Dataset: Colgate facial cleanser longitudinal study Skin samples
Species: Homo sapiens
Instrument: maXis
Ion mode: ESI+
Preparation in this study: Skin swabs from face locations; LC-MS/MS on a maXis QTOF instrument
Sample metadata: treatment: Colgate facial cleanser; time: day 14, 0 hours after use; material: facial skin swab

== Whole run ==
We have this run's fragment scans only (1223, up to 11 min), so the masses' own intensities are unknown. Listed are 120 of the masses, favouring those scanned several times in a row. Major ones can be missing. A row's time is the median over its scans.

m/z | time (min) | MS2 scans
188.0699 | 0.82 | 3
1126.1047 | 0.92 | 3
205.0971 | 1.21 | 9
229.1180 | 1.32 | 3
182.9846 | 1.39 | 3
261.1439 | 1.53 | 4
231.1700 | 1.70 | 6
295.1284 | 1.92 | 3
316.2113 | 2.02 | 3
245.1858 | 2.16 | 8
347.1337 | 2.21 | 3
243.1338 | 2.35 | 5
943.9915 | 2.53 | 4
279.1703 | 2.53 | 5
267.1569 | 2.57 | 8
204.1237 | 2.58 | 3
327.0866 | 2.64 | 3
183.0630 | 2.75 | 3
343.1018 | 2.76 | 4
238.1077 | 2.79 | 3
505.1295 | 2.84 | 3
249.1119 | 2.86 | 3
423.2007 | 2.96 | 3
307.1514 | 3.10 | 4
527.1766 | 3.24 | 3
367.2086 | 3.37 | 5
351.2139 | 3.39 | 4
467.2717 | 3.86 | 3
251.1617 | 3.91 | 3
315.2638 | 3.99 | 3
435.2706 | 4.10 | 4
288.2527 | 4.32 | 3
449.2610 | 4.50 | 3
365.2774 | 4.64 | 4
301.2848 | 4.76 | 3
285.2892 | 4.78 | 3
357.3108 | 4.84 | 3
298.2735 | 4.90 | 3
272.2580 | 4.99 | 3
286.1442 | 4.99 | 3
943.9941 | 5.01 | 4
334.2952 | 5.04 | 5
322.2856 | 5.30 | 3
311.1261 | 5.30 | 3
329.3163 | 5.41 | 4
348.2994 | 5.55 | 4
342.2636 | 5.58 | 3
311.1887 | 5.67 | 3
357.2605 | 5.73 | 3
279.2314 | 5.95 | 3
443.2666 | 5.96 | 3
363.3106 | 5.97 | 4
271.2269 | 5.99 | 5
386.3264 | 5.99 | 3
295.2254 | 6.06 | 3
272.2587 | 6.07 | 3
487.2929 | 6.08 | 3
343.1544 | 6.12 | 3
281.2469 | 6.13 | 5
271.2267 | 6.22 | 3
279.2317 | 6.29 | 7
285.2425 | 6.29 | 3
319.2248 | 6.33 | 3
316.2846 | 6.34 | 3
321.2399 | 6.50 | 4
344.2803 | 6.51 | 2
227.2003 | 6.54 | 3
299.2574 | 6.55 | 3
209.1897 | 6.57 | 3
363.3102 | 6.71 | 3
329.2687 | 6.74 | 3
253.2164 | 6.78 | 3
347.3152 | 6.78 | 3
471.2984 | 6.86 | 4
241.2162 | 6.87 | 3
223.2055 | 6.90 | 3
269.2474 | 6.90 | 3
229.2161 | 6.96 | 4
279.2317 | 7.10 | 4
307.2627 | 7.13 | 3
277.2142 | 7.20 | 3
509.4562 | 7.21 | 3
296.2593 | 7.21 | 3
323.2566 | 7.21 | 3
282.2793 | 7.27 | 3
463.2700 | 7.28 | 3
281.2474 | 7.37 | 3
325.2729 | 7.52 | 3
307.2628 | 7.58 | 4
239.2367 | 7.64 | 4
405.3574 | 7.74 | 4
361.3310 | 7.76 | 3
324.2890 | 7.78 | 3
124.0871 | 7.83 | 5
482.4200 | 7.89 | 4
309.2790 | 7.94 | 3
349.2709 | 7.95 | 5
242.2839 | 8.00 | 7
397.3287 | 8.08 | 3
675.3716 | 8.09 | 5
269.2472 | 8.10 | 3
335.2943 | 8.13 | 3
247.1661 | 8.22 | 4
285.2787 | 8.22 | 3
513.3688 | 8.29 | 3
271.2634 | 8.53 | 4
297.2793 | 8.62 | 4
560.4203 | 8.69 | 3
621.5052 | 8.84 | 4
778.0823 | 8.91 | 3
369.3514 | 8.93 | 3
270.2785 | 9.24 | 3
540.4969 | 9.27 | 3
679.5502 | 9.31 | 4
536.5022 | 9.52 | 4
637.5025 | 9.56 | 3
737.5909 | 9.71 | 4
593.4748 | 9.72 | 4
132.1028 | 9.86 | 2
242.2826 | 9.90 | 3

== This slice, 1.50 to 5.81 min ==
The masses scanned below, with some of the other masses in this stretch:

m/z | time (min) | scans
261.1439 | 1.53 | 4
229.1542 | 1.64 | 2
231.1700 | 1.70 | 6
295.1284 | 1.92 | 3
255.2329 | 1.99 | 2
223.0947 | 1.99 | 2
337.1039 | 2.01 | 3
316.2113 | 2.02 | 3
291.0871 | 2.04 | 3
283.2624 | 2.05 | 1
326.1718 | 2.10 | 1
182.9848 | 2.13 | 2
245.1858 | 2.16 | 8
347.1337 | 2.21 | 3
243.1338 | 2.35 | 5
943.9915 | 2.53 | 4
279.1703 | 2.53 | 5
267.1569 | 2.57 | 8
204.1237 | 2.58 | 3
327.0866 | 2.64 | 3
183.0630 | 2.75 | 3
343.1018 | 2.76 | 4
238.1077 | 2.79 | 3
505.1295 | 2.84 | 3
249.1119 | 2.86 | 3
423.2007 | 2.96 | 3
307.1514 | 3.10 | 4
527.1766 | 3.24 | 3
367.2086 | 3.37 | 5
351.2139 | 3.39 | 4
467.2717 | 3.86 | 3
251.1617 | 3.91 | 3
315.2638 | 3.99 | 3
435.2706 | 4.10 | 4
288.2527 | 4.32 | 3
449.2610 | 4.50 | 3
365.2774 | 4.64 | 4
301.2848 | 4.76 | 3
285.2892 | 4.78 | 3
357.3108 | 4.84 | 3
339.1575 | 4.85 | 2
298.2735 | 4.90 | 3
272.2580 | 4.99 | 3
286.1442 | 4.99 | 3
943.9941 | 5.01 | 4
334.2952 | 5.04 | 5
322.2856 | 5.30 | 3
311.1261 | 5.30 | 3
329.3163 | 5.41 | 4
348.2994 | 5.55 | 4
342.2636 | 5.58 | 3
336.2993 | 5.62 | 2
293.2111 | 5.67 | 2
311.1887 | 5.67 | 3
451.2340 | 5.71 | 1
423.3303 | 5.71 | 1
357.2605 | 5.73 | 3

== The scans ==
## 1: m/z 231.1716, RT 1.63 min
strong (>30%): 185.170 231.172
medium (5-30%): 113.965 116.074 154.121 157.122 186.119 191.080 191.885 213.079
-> Composition C11H23N2O3+; not identified further. A better scan would help confirm this.

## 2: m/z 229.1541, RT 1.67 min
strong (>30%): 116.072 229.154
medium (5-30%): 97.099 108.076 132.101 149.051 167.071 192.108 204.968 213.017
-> Best ion formula, uncertain: C11H21N2O3+. A better scan would help confirm this.

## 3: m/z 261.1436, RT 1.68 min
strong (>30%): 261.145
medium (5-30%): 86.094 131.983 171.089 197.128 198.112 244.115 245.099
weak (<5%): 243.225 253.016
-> Composition C11H21N2O5+; not identified further. A better scan would help confirm this.

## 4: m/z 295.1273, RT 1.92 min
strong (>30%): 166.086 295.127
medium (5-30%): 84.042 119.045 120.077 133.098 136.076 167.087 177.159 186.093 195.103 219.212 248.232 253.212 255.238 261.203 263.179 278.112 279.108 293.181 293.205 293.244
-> Tentatively Glutamylphenylalanine, NC(CCC(=O)NC(Cc1ccccc1)C(=O)O)C(=O)O (C14H18N2O5, [M+H]+). Class: Carboxylic acids and derivatives.
Structure candidates for C14H18N2O5 [M+H]+, most likely first: Glutamylphenylalanine, NC(CCC(=O)NC(Cc1ccccc1)C(=O)O)C(=O)O: 0.61; other: 0.39
Peaks: 119.045 = C3H7N2O3+; 136.076 = C8H10NO+; 166.086 = C9H12NO2+; 195.103 = C11H15O3+; 295.127 = C14H19N2O5+ precursor

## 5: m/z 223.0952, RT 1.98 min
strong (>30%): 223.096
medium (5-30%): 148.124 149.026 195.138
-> Best ion formula, uncertain: C12H15O4+. A better scan would help confirm this.

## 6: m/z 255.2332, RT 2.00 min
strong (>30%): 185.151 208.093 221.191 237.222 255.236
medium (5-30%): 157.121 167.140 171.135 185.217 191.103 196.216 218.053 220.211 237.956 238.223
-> Best ion formula, uncertain: C16H31O2+. Some main peaks are unassigned, so the spectrum may be mixed.

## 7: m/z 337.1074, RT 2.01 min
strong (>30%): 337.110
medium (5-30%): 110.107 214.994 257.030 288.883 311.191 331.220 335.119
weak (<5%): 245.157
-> Best ion formula, uncertain: C15H22NaO5S+. This ion alone may not settle the call.

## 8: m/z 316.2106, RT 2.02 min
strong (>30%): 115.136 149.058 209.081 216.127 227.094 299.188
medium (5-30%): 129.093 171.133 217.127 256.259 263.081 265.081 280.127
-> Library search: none. No formula scored well.

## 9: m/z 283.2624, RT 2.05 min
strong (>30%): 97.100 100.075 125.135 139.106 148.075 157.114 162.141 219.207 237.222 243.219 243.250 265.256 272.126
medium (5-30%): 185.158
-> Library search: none. No formula scored well. Mass differences fit C2H6O to 237.222. Small ions: 97.100 C7H13+.

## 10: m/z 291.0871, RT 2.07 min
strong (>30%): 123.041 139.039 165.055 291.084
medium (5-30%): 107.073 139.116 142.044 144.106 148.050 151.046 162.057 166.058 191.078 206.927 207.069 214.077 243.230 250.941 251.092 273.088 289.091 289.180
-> [M+H]+ of C15H14O6; a weak lead is epicatechin, Oc1cc(O)c2c(c1)OC(c1ccc(O)c(O)c1)C(O)C2 or something close to it. Some main peaks are unassigned, so the spectrum may be mixed.

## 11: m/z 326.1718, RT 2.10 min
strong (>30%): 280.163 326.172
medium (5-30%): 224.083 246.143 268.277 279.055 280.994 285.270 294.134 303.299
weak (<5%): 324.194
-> Best ion formula, uncertain: C15H24N3O5+. A better scan would help confirm this.

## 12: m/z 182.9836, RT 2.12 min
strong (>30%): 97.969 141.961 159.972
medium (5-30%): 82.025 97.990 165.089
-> Reads as inorganic or metal-containing ion.

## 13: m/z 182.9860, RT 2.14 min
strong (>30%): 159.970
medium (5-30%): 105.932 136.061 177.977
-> Reads as inorganic or metal-containing ion.

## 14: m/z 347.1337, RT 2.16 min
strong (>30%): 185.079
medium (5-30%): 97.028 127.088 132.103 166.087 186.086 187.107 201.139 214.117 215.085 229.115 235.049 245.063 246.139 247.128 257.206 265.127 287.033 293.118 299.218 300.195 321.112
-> Composition C15H23O9+; not identified further. A better scan would help confirm this. Some main peaks are unassigned, so the spectrum may be mixed.

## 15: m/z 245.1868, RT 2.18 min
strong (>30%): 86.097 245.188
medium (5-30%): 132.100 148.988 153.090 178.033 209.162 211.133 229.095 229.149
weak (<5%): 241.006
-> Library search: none. Formula candidates: C12H25N2O3+, score 0.17. Small ions: 86.097 C5H12N+.

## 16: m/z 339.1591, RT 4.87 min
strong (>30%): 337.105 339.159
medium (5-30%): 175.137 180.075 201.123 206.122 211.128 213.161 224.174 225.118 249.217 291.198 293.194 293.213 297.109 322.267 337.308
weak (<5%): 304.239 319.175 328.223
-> Best ion formula, uncertain: C19H24NaO4+. This ion alone may not settle the call.

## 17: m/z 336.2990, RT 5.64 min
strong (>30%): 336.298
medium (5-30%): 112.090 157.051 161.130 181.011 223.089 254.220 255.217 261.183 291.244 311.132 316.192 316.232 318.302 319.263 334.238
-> Best ion formula, uncertain: C20H38N3O+. May be an in-source fragment.

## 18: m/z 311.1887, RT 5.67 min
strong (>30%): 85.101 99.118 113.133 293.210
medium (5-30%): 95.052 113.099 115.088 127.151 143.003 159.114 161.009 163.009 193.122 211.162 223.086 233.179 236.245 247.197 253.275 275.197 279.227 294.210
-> Best ion formula, uncertain: C14H31O5S+. Some main peaks are unassigned, so the spectrum may be mixed.

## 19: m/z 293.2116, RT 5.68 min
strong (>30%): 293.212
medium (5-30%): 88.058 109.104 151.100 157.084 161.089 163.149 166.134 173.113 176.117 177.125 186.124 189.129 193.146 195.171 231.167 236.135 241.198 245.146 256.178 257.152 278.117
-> Best ion formula, uncertain: C18H29O3+. A better scan would help confirm this.

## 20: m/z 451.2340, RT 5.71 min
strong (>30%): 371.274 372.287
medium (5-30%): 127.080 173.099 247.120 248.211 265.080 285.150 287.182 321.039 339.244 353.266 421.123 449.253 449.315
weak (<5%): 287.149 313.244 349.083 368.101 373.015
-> Ion C19H40NaO8S+, likely [M+Na]+ of C19H40O8S; structure open. This ion alone may not settle the call.
Peaks: 173.099 = C9H17OS+; 285.150 = C13H26NaO3S+; 353.266 = C19H38NaO4+; 371.274 = C19H40NaO5+

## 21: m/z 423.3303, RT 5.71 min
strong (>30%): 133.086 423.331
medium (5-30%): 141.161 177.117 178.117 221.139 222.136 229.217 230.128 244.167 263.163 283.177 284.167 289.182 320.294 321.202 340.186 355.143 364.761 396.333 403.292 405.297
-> Best ion formula, uncertain: C22H47O7+. Some main peaks are unassigned, so the spectrum may be mixed.

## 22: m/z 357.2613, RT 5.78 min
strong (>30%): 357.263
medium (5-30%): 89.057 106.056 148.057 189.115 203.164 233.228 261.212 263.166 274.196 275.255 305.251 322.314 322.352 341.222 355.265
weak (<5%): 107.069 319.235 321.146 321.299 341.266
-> Best ion formula, uncertain: C18H38NaO5+. This ion alone may not settle the call.

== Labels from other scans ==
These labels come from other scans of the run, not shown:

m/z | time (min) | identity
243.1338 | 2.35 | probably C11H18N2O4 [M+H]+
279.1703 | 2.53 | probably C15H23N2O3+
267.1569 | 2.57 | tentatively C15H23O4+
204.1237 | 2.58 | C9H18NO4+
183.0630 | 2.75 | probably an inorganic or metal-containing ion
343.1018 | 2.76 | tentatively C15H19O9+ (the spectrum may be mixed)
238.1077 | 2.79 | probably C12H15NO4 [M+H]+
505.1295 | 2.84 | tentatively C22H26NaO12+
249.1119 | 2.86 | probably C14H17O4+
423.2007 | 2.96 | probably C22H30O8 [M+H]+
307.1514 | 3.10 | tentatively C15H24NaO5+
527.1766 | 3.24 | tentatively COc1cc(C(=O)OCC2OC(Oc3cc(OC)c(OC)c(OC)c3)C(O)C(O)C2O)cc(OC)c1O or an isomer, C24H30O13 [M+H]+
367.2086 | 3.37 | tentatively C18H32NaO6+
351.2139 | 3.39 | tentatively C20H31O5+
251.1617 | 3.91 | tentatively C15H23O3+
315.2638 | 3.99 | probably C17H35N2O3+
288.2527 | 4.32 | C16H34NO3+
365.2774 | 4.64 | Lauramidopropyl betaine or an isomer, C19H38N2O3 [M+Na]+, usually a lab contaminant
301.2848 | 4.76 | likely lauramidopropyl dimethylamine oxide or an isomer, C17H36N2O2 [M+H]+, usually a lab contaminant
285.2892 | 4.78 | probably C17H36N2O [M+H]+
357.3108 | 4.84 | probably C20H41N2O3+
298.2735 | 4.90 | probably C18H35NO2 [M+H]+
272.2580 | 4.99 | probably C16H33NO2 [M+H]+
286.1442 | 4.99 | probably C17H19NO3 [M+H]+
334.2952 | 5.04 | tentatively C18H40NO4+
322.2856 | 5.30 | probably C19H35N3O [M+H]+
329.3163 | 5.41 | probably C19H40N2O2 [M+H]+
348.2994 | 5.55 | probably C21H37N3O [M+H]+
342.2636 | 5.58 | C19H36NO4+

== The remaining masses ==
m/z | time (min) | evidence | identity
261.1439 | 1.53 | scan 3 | probably C11H21N2O5+
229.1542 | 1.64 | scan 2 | tentatively C11H21N2O3+
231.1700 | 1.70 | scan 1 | probably C11H23N2O3+
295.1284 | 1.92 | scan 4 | tentatively Glutamylphenylalanine, C14H18N2O5 [M+H]+
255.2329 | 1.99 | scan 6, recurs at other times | tentatively C16H31O2+ (the spectrum may be mixed) (perhaps background, or a peak's tail)
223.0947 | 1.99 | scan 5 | tentatively C12H15O4+
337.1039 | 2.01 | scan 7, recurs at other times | tentatively C15H22NaO5S+ (perhaps background, or a peak's tail)
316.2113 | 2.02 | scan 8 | no label
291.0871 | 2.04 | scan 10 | tentatively epicatechin or an isomer, C15H14O6 [M+H]+ (the spectrum may be mixed)
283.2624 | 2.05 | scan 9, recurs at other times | no label (perhaps background, or a peak's tail)
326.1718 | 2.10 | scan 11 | tentatively C15H24N3O5+
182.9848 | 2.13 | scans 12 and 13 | probably an inorganic or metal-containing ion
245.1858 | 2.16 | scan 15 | no label
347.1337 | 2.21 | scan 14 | probably C15H23O9+ (the spectrum may be mixed)
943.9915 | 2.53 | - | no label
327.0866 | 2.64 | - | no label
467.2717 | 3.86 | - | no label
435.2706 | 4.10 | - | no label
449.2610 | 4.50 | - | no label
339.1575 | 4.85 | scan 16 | tentatively C19H24NaO4+
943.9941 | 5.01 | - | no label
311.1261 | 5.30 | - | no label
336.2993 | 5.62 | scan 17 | tentatively C20H38N3O+
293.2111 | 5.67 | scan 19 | tentatively C18H29O3+
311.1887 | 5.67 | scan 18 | tentatively C14H31O5S+ (the spectrum may be mixed)
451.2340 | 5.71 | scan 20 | probably C19H40O8S [M+Na]+
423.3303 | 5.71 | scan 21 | tentatively C22H47O7+ (the spectrum may be mixed)
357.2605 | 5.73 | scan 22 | tentatively C18H38NaO5+